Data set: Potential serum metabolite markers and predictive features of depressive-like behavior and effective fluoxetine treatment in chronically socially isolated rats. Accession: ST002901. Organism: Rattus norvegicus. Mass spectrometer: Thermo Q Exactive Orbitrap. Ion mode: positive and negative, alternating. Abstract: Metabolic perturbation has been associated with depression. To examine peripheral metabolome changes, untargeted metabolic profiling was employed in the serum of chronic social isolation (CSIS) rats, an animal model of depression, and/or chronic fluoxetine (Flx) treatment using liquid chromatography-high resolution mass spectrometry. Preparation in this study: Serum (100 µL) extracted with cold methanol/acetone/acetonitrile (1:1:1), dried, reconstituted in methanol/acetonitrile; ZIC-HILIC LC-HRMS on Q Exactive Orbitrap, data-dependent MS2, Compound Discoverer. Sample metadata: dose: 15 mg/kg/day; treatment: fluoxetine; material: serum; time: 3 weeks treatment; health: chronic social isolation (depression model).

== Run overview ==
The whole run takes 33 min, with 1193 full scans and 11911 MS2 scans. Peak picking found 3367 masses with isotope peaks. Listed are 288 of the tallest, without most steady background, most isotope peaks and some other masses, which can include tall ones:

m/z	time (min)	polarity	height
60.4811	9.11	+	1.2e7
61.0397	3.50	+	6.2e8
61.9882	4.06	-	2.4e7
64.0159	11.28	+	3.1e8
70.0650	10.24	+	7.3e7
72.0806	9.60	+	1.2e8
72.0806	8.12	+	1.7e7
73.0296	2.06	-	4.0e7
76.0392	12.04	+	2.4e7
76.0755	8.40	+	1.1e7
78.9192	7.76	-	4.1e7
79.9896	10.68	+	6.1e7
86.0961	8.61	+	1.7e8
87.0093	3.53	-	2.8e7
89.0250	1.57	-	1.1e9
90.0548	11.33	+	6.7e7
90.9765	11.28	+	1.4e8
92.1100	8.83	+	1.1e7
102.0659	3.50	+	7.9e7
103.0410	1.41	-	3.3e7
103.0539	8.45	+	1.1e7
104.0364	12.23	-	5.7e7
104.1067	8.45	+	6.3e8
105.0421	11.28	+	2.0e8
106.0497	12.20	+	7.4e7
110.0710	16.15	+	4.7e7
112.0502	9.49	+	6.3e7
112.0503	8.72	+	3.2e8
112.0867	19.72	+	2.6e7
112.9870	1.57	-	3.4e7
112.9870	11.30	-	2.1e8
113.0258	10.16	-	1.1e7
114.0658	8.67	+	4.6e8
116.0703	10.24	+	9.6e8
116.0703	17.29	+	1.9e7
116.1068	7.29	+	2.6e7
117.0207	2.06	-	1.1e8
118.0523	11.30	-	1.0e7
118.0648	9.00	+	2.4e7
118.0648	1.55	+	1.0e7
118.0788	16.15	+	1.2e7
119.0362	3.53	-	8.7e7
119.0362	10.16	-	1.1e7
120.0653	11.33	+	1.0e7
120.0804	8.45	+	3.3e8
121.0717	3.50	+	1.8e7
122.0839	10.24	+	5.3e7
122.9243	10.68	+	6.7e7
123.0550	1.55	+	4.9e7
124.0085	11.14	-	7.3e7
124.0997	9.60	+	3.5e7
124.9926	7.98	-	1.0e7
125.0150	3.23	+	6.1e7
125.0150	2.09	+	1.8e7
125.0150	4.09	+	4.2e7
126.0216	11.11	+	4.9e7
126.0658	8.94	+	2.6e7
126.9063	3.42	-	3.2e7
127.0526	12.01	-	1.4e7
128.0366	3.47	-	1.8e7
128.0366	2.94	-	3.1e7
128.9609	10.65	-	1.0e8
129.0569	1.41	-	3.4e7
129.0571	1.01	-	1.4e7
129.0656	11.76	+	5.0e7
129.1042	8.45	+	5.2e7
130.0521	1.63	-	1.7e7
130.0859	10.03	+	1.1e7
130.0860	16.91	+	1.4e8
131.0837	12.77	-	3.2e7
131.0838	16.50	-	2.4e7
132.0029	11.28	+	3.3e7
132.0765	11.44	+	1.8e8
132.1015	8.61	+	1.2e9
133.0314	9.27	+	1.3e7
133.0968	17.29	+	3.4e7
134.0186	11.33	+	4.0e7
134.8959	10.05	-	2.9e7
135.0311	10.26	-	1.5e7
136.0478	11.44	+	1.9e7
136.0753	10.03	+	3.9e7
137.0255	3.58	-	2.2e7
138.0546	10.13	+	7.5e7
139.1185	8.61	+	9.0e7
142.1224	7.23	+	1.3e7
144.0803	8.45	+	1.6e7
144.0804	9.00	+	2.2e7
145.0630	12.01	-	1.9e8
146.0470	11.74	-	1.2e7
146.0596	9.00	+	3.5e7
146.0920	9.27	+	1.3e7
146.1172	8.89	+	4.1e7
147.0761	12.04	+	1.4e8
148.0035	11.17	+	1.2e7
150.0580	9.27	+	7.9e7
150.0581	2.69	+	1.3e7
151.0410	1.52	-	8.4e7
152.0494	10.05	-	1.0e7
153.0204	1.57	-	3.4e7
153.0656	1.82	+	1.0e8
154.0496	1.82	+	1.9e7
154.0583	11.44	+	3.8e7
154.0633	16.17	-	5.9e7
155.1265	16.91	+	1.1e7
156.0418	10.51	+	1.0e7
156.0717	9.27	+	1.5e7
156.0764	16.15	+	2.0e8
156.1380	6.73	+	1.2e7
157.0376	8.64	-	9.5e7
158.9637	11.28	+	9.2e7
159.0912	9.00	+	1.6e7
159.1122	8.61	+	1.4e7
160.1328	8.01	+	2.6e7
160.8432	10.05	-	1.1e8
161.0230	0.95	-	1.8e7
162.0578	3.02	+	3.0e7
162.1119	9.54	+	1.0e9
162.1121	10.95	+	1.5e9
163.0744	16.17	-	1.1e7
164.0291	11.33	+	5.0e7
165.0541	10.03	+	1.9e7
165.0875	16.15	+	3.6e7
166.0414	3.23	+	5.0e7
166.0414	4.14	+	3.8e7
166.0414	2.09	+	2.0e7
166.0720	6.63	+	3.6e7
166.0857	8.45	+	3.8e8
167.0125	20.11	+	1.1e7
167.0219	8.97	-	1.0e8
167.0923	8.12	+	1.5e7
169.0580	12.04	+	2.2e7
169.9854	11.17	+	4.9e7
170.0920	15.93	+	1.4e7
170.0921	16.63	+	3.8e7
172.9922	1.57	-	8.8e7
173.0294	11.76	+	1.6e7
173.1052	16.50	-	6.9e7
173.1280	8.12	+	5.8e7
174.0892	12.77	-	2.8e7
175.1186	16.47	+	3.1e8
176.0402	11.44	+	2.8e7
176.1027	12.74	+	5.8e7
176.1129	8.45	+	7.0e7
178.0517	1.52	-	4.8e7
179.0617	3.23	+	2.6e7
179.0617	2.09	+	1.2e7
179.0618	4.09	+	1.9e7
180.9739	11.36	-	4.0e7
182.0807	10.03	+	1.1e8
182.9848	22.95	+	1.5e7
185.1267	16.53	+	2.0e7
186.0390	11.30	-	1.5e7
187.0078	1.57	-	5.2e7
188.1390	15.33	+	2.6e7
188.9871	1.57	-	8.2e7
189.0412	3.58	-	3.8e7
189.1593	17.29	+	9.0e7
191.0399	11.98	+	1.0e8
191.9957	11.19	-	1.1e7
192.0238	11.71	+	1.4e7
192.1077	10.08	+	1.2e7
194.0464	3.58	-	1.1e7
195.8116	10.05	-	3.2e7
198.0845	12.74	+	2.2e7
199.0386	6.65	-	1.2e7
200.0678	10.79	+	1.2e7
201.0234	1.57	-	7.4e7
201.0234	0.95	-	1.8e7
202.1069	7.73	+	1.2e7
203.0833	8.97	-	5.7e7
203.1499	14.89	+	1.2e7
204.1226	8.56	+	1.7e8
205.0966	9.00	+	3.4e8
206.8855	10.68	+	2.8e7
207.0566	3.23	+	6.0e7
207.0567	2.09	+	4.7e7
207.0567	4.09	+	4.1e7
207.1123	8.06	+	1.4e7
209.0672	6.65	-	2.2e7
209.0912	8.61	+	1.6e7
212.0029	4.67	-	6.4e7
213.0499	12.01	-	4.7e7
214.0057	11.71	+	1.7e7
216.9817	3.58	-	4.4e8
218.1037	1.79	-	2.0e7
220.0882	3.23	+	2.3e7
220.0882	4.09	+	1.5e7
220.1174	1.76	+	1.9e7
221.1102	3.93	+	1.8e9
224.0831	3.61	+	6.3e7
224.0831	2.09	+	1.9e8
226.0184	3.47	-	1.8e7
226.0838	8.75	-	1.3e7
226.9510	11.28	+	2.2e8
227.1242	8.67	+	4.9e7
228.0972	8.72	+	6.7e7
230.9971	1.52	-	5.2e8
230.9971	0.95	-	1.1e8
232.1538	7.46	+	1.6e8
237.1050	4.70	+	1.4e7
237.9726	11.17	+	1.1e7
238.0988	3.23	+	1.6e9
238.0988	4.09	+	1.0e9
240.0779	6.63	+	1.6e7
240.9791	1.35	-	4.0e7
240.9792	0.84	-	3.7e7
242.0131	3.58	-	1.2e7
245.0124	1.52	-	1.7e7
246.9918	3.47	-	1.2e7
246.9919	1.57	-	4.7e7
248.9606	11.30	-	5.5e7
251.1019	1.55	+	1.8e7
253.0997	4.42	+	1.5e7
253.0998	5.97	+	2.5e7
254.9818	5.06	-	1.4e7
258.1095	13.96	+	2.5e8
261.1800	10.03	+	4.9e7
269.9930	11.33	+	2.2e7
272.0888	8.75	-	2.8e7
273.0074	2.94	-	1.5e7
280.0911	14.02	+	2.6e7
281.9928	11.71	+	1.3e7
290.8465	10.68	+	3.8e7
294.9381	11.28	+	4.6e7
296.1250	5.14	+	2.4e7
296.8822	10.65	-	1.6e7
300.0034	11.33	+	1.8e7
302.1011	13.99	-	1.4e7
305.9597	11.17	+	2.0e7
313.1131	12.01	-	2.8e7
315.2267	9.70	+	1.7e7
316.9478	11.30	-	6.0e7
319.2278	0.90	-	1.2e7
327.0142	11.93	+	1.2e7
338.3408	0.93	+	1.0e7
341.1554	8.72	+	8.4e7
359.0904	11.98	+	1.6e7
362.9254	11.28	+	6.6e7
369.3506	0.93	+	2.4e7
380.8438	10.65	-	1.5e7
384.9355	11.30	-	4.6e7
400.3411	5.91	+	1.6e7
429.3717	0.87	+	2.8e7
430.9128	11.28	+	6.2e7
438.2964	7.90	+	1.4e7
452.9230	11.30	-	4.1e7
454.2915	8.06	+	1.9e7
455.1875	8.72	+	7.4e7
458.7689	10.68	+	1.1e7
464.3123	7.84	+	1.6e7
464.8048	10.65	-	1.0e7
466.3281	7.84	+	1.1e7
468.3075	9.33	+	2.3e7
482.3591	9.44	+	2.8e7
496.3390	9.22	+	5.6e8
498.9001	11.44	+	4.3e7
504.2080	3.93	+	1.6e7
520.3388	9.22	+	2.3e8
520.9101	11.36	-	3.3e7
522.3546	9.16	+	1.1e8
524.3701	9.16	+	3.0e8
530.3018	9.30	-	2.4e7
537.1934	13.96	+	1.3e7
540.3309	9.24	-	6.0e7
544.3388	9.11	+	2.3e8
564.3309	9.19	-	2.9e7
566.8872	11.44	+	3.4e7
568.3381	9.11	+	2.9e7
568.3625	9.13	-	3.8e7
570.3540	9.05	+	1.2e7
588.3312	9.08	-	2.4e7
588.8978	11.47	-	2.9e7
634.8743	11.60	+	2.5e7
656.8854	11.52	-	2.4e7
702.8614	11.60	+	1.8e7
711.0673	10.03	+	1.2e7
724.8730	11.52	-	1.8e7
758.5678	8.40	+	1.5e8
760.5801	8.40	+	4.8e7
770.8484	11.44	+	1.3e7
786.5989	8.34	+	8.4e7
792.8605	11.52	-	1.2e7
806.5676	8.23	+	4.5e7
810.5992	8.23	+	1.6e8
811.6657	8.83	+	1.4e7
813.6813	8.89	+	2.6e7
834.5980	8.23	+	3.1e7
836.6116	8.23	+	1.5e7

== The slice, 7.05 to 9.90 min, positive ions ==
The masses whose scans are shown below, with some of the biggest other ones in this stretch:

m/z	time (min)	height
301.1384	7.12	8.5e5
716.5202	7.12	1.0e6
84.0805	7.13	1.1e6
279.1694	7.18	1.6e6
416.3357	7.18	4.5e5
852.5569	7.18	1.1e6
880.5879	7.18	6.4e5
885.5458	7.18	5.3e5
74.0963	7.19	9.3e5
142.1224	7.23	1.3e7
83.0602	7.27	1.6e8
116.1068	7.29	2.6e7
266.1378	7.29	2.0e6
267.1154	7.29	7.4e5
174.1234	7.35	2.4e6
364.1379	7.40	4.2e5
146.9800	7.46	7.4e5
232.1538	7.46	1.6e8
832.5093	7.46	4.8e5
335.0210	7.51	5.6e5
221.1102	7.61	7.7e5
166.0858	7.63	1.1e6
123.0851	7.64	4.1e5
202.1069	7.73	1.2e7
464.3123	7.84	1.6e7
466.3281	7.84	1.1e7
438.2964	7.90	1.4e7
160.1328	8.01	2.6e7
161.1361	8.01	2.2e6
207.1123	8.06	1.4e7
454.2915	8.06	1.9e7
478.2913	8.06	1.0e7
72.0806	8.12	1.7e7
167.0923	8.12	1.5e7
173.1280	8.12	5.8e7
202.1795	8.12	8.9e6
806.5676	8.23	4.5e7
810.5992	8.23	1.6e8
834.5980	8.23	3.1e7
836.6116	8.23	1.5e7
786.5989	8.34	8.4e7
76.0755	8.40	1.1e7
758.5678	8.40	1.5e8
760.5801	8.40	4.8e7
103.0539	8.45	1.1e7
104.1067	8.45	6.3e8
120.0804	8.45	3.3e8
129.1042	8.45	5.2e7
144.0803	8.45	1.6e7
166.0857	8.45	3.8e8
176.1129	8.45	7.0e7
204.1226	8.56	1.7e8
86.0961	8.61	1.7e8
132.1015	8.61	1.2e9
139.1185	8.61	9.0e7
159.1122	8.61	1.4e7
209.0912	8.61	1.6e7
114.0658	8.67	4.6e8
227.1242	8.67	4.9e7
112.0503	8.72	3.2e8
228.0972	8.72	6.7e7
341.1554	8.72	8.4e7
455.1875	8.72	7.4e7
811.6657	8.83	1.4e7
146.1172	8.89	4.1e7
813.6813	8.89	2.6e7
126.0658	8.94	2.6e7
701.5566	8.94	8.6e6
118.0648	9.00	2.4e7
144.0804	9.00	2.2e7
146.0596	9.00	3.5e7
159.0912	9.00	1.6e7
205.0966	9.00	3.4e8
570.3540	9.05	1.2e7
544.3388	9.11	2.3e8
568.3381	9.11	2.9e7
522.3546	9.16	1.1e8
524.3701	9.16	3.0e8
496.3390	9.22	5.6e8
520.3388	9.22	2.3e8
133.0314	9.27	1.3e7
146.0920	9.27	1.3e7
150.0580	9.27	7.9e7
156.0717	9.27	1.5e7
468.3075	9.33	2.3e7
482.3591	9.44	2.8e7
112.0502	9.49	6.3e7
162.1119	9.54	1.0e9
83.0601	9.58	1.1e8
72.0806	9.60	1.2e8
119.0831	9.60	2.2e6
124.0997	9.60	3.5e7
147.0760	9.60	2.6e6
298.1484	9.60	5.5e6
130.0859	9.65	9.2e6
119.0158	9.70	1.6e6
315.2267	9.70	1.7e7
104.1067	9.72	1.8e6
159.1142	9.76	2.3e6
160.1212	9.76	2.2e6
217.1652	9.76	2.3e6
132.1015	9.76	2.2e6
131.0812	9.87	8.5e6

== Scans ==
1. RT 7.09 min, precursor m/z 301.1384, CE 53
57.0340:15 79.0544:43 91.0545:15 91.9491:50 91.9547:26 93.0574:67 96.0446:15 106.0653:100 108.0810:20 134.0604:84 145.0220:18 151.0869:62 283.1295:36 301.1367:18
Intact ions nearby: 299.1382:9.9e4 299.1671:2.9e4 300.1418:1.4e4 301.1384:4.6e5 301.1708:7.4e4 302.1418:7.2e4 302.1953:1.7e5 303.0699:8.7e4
Tentative composition C13H21N2O6+.
Fragment ions:
301.1367 = C13H21N2O6+ (precursor)
283.1295 = C13H19N2O5+
151.0869 = C8H11N2O+
134.0604 = C8H8NO+
108.0810 = C7H10N+
106.0653 = C7H8N+
96.0446 = C5H6NO+
93.0574 = C6H7N+•
91.0545 = C7H7+
79.0544 = C6H7+
57.0340 = C3H5O+

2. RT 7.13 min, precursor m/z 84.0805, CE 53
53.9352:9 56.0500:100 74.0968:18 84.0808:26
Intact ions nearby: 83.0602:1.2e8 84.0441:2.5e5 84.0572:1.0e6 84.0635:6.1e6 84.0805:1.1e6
Ion C5H10N+, likely [M+H]+ of C5H9N; structure open. The spectrum may be mixed.
Structure candidates for C5H9N [M+H]+, most likely first:
1-methyl-1-azaspiro[2.2]pentane, CN1CC12CC2 0.06
2-Methylbutyronitrile, CCC(C)C#N 0.05
other 0.89
Fragment ions:
84.0808 = C5H10N+ (precursor)
56.0500 = C3H6N+

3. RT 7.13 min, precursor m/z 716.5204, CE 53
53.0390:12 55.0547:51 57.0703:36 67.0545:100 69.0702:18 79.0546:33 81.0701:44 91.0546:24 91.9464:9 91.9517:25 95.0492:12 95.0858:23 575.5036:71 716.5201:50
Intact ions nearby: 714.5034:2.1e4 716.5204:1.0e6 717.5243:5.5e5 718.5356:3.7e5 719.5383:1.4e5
PE 34:2, C39H74NO8P, [M+H]+; phosphatidylethanolamine by its class-specific fragments. Sum composition; the individual chains are not resolved.
Fragment ions:
716.5201 = C39H75NO8P+ (precursor)
575.5036 = C37H67O4+
95.0858 = C7H11+
95.0492 = C6H7O+
91.0546 = C7H7+
81.0701 = C6H9+
79.0546 = C6H7+
69.0702 = C5H9+
67.0545 = C5H7+
57.0703 = C4H9+
55.0547 = C4H7+
53.0390 = C4H5+

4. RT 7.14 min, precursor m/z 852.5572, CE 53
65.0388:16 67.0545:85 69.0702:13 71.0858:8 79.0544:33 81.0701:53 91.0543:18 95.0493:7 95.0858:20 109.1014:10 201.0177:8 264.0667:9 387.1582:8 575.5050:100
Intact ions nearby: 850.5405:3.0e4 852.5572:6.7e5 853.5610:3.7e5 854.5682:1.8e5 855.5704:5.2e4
Level 3: PI 34:2 | C43H79O13P | [M+NH4]+. Only the total of carbons and double bonds is known.
Fragment ions:
575.5050 = C37H67O4+
387.1582 = C18H28O7P+
264.0667 = C16H10NO3+
109.1014 = C8H13+
95.0858 = C7H11+
95.0493 = C6H7O+
91.0543 = C7H7+
81.0701 = C6H9+
79.0544 = C6H7+
71.0858 = C5H11+
69.0702 = C5H9+
67.0545 = C5H7+
65.0388 = C5H5+

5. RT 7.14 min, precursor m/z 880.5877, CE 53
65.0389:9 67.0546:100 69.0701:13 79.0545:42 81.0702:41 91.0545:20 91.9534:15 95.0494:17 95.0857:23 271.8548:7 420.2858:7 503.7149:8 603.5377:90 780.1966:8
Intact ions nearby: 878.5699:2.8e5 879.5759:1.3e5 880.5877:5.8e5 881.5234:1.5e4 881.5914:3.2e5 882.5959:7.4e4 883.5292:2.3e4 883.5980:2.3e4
Level 3: PI 36:2 | C45H83O13P | [M+NH4]+. Sum composition; the individual chains are not resolved.
Fragment ions:
603.5377 = C39H71O4+
95.0857 = C7H11+
95.0494 = C6H7O+
91.0545 = C7H7+
81.0702 = C6H9+
79.0545 = C6H7+
69.0701 = C5H9+
67.0546 = C5H7+
65.0389 = C5H5+

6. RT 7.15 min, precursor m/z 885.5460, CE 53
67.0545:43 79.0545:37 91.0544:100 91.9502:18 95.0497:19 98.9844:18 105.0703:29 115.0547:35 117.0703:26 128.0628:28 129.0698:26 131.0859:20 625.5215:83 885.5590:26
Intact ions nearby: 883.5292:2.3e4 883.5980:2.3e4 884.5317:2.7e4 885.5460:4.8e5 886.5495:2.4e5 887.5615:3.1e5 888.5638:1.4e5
Appears at about the same time as scan 5, and the two masses fit one molecule, C45H83O13P, as [M+NH4]+ there and [M+Na]+ here. Probably PI 36:2, C45H83O13P, as [M+Na]+. Another ion of the same compound would help confirm this.
Fragment ions:
885.5590 = C45H83NaO13P+ (precursor)
625.5215 = C41H69O4+
131.0859 = C10H11+
129.0698 = C10H9+
128.0628 = C10H8+•
117.0703 = C9H9+
115.0547 = C9H7+
105.0703 = C8H9+
95.0497 = C6H7O+
91.0544 = C7H7+
79.0545 = C6H7+
67.0545 = C5H7+

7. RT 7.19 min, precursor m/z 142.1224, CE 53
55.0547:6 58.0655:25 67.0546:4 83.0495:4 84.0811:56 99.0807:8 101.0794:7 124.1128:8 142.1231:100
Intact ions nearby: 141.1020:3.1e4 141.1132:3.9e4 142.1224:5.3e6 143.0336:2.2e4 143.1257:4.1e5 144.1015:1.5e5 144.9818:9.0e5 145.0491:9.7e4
The ion is C8H16NO+.
Fragment ions:
142.1231 = C8H16NO+ (precursor)
124.1128 = C8H14N+
99.0807 = C6H11O+
84.0811 = C5H10N+
83.0495 = C5H7O+
67.0546 = C5H7+
58.0655 = C3H8N+
55.0547 = C4H7+

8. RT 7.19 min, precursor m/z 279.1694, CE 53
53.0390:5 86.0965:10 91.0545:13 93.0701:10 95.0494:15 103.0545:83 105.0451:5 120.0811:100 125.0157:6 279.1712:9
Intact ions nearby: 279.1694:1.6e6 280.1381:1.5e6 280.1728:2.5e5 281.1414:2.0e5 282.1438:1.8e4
[M+H]+ of C15H22N2O3; a weak lead is 2-[[(2S)-2-amino-3-phenylpropanoyl]amino]hexanoic acid, CCCCC(NC(=O)C(N)Cc1ccccc1)C(=O)O or something close to it. Class: Carboxylic acids and derivatives.
Fragment ions:
279.1712 = C15H23N2O3+ (precursor)
120.0811 = C8H10N+
105.0451 = C6H5N2+
103.0545 = C8H7+
95.0494 = C6H7O+
93.0701 = C7H9+
91.0545 = C7H7+
86.0965 = C5H12N+
53.0390 = C4H5+

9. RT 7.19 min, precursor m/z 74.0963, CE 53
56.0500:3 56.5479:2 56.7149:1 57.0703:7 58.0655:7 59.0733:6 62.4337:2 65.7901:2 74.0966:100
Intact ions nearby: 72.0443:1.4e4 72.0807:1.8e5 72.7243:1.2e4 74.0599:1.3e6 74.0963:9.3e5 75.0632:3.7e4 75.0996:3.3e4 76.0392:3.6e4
The ion is C4H12N+. Class: Organonitrogen compounds. The spectrum may be mixed.
Fragment ions:
74.0966 = C4H12N+ (precursor)
58.0655 = C3H8N+
57.0703 = C4H9+

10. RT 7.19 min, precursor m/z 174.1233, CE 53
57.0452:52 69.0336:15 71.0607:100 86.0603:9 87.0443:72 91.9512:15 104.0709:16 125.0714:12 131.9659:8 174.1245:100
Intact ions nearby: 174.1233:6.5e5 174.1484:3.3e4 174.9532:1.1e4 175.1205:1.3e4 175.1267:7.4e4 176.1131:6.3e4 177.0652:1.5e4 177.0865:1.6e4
Ion C7H16N3O2+, likely [M+H]+ of C7H15N3O2; structure open. Class: Carboxylic acids and derivatives.
Structure candidates for C7H15N3O2 [M+H]+, most likely first:
CN=C(NC)NCCCC(=O)O (in silico) 0.21
other 0.79
Fragment ions:
174.1245 = C7H16N3O2+ (precursor)
125.0714 = C6H9N2O+
104.0709 = C4H10NO2+
87.0443 = C4H7O2+
86.0603 = C4H8NO+
71.0607 = C3H7N2+
69.0336 = C4H5O+
57.0452 = C2H5N2+

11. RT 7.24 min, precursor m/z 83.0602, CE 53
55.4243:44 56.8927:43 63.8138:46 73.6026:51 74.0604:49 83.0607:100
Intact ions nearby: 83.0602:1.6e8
The ion is C4H7N2+. This scan alone may not settle the call. Some main peaks are unassigned, so the spectrum may be mixed.

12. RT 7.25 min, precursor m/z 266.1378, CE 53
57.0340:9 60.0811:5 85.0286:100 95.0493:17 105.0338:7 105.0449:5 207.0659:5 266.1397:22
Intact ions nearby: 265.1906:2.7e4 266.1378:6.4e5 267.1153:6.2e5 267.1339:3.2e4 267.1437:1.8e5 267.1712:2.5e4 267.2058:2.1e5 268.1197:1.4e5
The ion is C14H20NO4+.
Fragment ions:
266.1397 = C14H20NO4+ (precursor)
207.0659 = C11H11O4+
105.0338 = C7H5O+
95.0493 = C6H7O+
85.0286 = C4H5O2+
60.0811 = C3H10N+
57.0340 = C3H5O+

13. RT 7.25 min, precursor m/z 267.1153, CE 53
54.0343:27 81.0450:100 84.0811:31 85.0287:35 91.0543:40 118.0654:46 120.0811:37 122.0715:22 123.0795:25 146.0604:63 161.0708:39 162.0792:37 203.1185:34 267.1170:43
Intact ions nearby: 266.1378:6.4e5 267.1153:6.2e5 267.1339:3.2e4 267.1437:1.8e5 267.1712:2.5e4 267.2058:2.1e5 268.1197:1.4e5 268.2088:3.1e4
Candidate ion formulas, none certain: C13H19N2O2S+ 0.66. Top candidate: [M+H]+ of C13H18N2O2S. Assuming C13H19N2O2S+: peaks explained: 203.1185 C12H15N2O+, 161.0708 C9H9N2O+, 146.0604 C9H8NO+, 120.0811 C8H10N+, 118.0654 C8H8N+, 91.0543 C7H7+, 85.0287 C4H5O2+, 84.0811 C5H10N+, 81.0450 C4H5N2+, 54.0343 C3H4N+. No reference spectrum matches.

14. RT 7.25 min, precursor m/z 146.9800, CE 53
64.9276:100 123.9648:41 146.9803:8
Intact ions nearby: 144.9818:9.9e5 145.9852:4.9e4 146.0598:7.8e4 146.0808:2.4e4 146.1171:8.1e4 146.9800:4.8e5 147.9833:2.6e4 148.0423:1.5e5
Likely inorganic or metal-containing ion.

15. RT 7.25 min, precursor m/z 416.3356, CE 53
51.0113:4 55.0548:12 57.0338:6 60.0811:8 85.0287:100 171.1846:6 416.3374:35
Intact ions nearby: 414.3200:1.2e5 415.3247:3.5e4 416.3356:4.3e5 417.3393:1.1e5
CAR 16:0;O, C23H45NO5, [M+H]+; acylcarnitine by its class-specific fragments. Only the carbons, unsaturation and extra oxygens of the chain are known.
Fragment ions:
416.3374 = C23H46NO5+ (precursor)
85.0287 = C4H5O2+
60.0811 = C3H10N+
57.0338 = C3H5O+
55.0548 = C4H7+

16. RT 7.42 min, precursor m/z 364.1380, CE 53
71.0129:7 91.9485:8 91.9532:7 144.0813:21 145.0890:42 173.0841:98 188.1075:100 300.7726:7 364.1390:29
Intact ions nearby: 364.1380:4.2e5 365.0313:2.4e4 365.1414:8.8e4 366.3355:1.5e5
Precursor ion composition C18H22NO7+; no structure assigned.
Fragment ions:
364.1390 = C18H22NO7+ (precursor)
188.1075 = C12H14NO+
173.0841 = C11H11NO+•
145.0890 = C10H11N+•
144.0813 = C10H10N+
71.0129 = C3H3O2+

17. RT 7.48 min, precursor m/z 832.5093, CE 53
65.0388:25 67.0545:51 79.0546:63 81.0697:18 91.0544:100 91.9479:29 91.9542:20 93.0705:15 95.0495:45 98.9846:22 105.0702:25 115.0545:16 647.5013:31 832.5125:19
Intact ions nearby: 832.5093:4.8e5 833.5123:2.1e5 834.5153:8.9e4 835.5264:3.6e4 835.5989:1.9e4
Level 3: PS 40:8 | C46H74NO10P | [M+H]+.
Fragment ions:
832.5125 = C46H75NO10P+ (precursor)
115.0545 = C9H7+
105.0702 = C8H9+
98.9846 = H4O4P+
95.0495 = C6H7O+
93.0705 = C7H9+
91.0544 = C7H7+
81.0697 = C6H9+
79.0546 = C6H7+
67.0545 = C5H7+
65.0388 = C5H5+

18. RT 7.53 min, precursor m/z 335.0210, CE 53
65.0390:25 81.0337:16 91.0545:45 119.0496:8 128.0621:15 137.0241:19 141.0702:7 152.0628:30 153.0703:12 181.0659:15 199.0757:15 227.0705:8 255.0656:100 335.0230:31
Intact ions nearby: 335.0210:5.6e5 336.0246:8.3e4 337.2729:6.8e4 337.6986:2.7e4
Tentative composition C15H11O7S+. Class: Isoflavonoids.
Fragment ions:
335.0230 = C15H11O7S+ (precursor)
255.0656 = C15H11O4+
227.0705 = C14H11O3+
199.0757 = C13H11O2+
181.0659 = C13H9O+
153.0703 = C12H9+
152.0628 = C12H8+•
141.0702 = C11H9+
137.0241 = C7H5O3+
128.0621 = C10H8+•
119.0496 = C8H7O+
91.0545 = C7H7+
81.0337 = C5H5O+
65.0390 = C5H5+

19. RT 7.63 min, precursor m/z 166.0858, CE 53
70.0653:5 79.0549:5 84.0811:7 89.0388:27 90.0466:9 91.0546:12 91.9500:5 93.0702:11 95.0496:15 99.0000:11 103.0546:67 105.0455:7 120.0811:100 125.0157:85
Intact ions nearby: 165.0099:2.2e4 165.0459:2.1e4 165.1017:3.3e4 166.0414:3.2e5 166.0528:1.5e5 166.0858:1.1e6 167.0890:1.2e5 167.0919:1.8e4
The ion is C9H12NO2+. Possibly formed in the source.
Fragment ions:
120.0811 = C8H10N+
103.0546 = C8H7+
95.0496 = C6H7O+
93.0702 = C7H9+
91.0546 = C7H7+
89.0388 = C7H5+
84.0811 = C5H10N+
79.0549 = C6H7+
70.0653 = C4H8N+

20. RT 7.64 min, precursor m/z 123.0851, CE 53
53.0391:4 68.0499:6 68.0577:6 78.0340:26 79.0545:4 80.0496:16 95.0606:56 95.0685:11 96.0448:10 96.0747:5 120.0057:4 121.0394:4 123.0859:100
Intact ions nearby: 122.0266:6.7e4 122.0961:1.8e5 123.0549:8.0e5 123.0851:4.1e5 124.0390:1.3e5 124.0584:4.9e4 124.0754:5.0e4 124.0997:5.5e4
No formula scored well. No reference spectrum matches. The spectrum may be mixed.

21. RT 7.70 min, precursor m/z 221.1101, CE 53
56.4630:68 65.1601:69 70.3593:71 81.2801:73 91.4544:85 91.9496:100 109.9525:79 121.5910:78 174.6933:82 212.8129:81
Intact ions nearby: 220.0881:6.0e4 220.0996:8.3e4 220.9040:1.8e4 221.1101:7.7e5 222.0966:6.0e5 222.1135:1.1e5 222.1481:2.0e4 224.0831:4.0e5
The ion is C12H17N2S+. This scan alone may not settle the call. Some main peaks are unassigned, so the spectrum may be mixed.

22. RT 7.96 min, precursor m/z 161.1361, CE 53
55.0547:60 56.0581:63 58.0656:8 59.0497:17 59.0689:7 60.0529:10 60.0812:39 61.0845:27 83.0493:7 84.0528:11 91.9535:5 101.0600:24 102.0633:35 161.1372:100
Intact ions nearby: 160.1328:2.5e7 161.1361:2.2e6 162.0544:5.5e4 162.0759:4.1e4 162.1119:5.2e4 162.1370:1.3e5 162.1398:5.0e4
The ion is C8H18NO2+. What was isolated is the M+1 isotope of that ion.

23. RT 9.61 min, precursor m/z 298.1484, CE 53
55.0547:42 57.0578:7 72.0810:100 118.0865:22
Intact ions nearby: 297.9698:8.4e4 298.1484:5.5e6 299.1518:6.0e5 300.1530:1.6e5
Neutral losses: C6H12O6 to 118.0865. Candidate ion formulas, none certain: C11H24NO8+ 0.74. Assuming C11H24NO8+: fragments: 118.0865 C5H12NO2+, 72.0810 C4H10N+, 55.0547 C4H7+. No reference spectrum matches.

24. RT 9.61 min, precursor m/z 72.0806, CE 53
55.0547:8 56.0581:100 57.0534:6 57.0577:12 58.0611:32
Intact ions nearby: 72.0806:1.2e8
The ion is C4H10N+. Possibly formed in the source. Some main peaks are unassigned, so the spectrum may be mixed.

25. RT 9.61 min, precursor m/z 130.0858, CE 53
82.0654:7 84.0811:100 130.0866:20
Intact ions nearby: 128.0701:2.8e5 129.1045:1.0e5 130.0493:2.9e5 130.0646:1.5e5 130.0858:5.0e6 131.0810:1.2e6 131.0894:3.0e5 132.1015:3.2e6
Ion C6H12NO2+, likely [M+H]+ of C6H11NO2; structure open. Class: Carboxylic acids and derivatives.
Structure candidates for C6H11NO2 [M+H]+, most likely first:
N-Methyl-L-proline, CN1CCCC1C(=O)O 0.12
other 0.88
Fragment ions:
130.0866 = C6H12NO2+ (precursor)
84.0811 = C5H10N+
82.0654 = C5H8N+

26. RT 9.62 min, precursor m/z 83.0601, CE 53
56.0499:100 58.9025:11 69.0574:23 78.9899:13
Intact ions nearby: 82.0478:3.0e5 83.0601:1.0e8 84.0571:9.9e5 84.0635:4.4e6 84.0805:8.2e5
Ion C4H7N2+, likely [M+H]+ of C4H6N2; structure open.
Structure candidates for C4H6N2 [M+H]+, most likely first:
Fomepizole, Cc1cn[nH]c1 0.41
1-Methylimidazole, Cn1ccnc1 0.12
4-methylimidazole, Cc1cnc[nH]1 0.06
other 0.41
Fragment ions:
56.0499 = C3H6N+

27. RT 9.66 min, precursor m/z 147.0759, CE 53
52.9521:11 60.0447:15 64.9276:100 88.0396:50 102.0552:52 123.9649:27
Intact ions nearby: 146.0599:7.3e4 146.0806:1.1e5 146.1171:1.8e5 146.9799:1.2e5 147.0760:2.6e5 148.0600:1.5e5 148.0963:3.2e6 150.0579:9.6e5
Tentatively Asparagine methyl ester, COC(=O)C(N)CC(N)=O (C5H10N2O3, [M+H]+). Some main peaks are unassigned, so the spectrum may be mixed.

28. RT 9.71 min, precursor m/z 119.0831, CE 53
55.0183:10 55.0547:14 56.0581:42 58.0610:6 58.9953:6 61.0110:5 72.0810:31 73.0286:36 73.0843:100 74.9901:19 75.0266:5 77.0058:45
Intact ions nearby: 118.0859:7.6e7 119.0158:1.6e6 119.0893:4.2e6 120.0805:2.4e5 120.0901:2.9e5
No formula scored well. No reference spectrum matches. The spectrum may be mixed.

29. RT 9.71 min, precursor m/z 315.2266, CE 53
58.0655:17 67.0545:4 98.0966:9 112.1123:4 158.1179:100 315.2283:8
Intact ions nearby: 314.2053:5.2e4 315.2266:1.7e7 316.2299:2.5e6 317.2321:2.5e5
Possibly a dimer of the ion at 158.1179. Candidate ion formulas, none certain: C16H31N2O4+ 0.87. Top candidate: [M+H]+ of C16H30N2O4. Assuming C16H31N2O4+: fragments: 158.1179 C8H16NO2+, 112.1123 C7H14N+, 98.0966 C6H12N+, 67.0545 C5H7+, 58.0655 C3H8N+. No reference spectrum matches.

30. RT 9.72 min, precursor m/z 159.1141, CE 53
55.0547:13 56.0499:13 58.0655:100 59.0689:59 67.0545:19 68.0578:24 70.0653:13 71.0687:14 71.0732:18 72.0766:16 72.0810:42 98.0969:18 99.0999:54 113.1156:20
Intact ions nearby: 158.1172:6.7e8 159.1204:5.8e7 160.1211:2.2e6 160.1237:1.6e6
No formula scored well. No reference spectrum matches. The spectrum may be mixed.

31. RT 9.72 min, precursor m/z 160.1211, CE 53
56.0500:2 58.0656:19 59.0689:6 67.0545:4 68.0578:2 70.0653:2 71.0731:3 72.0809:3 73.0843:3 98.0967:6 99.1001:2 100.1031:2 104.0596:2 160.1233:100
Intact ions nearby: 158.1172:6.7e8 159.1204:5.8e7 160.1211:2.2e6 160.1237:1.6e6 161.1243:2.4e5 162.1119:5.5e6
Neutral losses: C4H8 to 104.0596. No formula scored well. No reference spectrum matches.

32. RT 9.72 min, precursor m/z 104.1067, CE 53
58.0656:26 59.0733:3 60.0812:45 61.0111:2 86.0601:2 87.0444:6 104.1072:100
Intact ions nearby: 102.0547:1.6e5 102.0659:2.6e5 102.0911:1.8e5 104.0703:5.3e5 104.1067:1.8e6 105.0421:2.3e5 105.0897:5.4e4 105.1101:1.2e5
[M]+ of C5H14NO; a weak lead is Choline, C[N+](C)(C)CCO or something close to it. Class: Organonitrogen compounds.
Structure candidates for C5H14NO [M]+, most likely first:
Choline, C[N+](C)(C)CCO 0.47
other 0.53
Fragment ions:
104.1072 = C5H14NO+ (precursor)
60.0812 = C3H10N+
58.0656 = C3H8N+

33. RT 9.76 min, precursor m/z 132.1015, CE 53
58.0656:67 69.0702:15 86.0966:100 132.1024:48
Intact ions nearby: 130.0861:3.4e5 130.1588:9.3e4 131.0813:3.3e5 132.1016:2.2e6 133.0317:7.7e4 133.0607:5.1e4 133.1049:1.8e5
Ion C6H14NO2+, likely [M+H]+ of C6H13NO2; structure open.
Structure candidates for C6H13NO2 [M+H]+, most likely first:
Alanine betaine, CC(C(=O)[O-])[N+](C)(C)C 0.16
Leucine, CC(C)CC(N)C(=O)O 0.06
Isoleucine, CCC(C)C(N)C(=O)O 0.06
other 0.72
Fragment ions:
132.1024 = C6H14NO2+ (precursor)
86.0966 = C5H12N+
69.0702 = C5H9+
58.0656 = C3H8N+

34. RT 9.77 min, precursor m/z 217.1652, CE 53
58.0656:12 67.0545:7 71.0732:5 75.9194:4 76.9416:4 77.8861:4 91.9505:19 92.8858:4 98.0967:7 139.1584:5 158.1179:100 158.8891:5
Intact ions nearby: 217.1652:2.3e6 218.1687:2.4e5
Tentative composition C9H21N4O2+.
Structure candidates for C9H20N4O2 [M+H]+, most likely first:
COC(=O)C(CCCN=C(N)N)N(C)C 0.09
6-(diaminomethylideneamino)-2-(dimethylamino)hexanoic acid, CN(C)C(CCCCN=C(N)N)C(=O)O 0.04
other 0.87
Fragment ions:
158.1179 = C8H16NO2+
98.0967 = C6H12N+
67.0545 = C5H7+
58.0656 = C3H8N+

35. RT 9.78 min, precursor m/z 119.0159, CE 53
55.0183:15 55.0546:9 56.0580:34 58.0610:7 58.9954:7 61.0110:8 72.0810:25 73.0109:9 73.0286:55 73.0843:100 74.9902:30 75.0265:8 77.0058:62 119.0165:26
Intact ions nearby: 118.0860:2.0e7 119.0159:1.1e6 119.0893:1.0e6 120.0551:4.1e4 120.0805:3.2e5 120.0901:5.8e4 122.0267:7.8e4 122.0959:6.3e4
The ion is C4H7O2S+. Another ion of the same compound would help confirm this. The spectrum may be mixed.
Fragment ions:
119.0165 = C4H7O2S+ (precursor)
77.0058 = C2H5OS+
75.0265 = C3H7S+
74.9902 = C2H3OS+
73.0286 = C3H5O2+
73.0109 = C3H5S+
61.0110 = C2H5S+
58.9954 = C2H3S+
55.0546 = C4H7+
55.0183 = C3H3O+

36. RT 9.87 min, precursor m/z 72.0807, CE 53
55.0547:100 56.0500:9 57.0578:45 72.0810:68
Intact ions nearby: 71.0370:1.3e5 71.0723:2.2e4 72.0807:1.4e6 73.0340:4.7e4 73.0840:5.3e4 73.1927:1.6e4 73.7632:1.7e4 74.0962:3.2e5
Ion C4H10N+, likely [M+H]+ of C4H9N; structure open.
Structure candidates, most likely first:
Pyrrolidine, C1CCNC1 as [M+H]+ 0.25
1-amino-2-methylpropan-2-ol, CC(C)(O)CN as [M+H-H2O]+ 0.05
other 0.70
Fragment ions:
72.0810 = C4H10N+ (precursor)
56.0500 = C3H6N+
55.0547 = C4H7+

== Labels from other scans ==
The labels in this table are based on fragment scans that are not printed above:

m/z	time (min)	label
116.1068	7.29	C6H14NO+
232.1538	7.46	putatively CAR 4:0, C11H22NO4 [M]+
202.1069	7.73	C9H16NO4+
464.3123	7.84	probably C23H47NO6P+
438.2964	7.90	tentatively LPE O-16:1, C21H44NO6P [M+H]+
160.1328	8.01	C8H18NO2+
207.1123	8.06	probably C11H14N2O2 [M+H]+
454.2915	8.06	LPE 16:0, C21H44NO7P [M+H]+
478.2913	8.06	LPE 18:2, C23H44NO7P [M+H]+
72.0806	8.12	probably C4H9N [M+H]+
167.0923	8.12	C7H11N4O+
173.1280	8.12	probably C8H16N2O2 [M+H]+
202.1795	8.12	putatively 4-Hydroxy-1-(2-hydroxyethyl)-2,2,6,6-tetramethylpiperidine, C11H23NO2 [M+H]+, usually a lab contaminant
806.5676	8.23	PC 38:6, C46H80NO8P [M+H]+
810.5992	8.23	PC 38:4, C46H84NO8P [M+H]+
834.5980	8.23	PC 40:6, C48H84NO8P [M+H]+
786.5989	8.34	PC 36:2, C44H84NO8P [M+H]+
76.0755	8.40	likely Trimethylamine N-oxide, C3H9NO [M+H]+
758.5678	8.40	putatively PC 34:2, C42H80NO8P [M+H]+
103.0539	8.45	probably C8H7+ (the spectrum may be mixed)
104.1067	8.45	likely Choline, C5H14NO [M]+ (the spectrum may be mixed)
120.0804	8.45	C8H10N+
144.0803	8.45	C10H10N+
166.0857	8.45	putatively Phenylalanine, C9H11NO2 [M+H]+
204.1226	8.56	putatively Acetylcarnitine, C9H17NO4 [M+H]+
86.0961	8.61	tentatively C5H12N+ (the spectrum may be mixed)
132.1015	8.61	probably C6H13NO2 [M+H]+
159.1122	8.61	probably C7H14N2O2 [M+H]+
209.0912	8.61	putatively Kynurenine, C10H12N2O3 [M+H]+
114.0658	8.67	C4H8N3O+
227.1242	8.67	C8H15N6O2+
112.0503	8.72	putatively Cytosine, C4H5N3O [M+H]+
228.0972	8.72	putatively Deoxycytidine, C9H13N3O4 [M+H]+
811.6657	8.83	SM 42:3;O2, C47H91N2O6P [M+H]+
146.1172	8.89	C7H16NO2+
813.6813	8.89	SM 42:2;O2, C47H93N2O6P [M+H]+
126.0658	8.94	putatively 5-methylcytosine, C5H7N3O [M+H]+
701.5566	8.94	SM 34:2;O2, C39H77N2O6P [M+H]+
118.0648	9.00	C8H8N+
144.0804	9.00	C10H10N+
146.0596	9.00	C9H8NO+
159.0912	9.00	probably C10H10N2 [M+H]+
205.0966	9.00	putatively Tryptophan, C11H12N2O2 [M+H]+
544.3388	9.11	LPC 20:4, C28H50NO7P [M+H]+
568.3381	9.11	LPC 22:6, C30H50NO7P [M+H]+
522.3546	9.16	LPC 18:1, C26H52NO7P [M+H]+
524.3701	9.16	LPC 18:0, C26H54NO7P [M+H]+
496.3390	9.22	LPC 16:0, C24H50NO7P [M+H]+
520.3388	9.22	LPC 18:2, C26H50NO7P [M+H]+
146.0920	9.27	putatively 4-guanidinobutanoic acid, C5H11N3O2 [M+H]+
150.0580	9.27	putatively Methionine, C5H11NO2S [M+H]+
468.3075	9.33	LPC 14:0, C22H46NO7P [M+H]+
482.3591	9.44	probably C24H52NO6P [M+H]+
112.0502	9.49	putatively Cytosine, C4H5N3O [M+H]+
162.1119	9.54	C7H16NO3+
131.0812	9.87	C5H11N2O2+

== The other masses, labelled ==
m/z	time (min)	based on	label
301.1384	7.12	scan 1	tentatively C13H21N2O6+
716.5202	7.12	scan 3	PE 34:2, C39H74NO8P [M+H]+
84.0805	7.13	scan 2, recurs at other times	probably C5H9N [M+H]+ (the spectrum may be mixed) (perhaps background, or a peak's tail)
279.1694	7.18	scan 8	tentatively 2-[[(2S)-2-amino-3-phenylpropanoyl]amino]hexanoic acid or an isomer, C15H22N2O3 [M+H]+
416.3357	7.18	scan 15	CAR 16:0;O, C23H45NO5 [M+H]+
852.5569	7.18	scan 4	PI 34:2, C43H79O13P [M+NH4]+
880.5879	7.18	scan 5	PI 36:2, C45H83O13P [M+NH4]+
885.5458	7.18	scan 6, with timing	probably [M+Na]+ of the molecule that gives 880.5879 (PI 36:2)
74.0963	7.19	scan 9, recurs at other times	C4H12N+ (the spectrum may be mixed) (perhaps background, or a peak's tail)
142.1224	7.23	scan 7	C8H16NO+
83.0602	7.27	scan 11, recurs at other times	probably C4H7N2+ (the spectrum may be mixed) (perhaps background, or a peak's tail)
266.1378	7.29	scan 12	C14H20NO4+
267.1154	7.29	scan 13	unassigned
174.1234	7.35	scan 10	probably C7H15N3O2 [M+H]+
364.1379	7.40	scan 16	C18H22NO7+
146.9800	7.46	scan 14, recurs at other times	probably an inorganic or metal-containing ion (perhaps background, or a peak's tail)
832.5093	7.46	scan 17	PS 40:8, C46H74NO10P [M+H]+
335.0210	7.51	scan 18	tentatively C15H11O7S+
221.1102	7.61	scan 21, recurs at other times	probably C12H17N2S+ (the spectrum may be mixed) (perhaps background, or a peak's tail)
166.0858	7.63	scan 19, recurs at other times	C9H12NO2+ (perhaps background, or a peak's tail)
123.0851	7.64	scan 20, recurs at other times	unassigned (perhaps background, or a peak's tail)
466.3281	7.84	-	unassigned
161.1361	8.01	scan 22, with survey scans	probably an isotope peak of 160.1328
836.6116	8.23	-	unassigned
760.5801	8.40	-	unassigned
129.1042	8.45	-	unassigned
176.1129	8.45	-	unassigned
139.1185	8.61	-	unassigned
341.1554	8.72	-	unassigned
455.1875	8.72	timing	probably [2M+H]+ of the molecule that gives 228.0972 (putatively Deoxycytidine)
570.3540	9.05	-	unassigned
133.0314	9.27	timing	probably [M+H-NH3]+ of the molecule that gives 150.0580 (putatively Methionine)
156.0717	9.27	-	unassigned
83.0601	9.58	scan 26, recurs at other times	probably C4H6N2 [M+H]+ (perhaps background, or a peak's tail)
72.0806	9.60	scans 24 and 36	probably C4H9N [M+H]+
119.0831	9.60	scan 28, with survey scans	probably an isotope peak of 118.0859
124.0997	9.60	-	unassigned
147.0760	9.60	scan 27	tentatively Asparagine methyl ester, C5H10N2O3 [M+H]+ (the spectrum may be mixed)
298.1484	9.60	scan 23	unassigned
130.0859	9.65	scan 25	probably C6H11NO2 [M+H]+
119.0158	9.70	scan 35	probably C4H7O2S+ (the spectrum may be mixed)
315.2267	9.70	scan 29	unassigned
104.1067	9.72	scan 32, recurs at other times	tentatively Choline or an isomer, C5H14NO [M]+ (perhaps background, or a peak's tail)
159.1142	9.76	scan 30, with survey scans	probably an isotope peak of 158.1173
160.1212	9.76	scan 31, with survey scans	probably an isotope peak of 158.1173
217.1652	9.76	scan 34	tentatively C9H21N4O2+
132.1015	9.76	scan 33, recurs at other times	probably C6H13NO2 [M+H]+ (perhaps background, or a peak's tail)

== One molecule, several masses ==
- At 7.18 min, 2 masses probably come from one molecule, PI 36:2 (C45H83O13P): 880.5879 [M+NH4]+ and 885.5458 [M+Na]+.
- At 8.72 min, 2 masses probably come from one molecule, putatively Deoxycytidine (C9H13N3O4): 228.0972 [M+H]+ and 455.1875 [2M+H]+.
- At 9.27 min, 2 masses probably come from one molecule, putatively Methionine (C5H11NO2S): 150.0580 [M+H]+ and 133.0314 [M+H-NH3]+.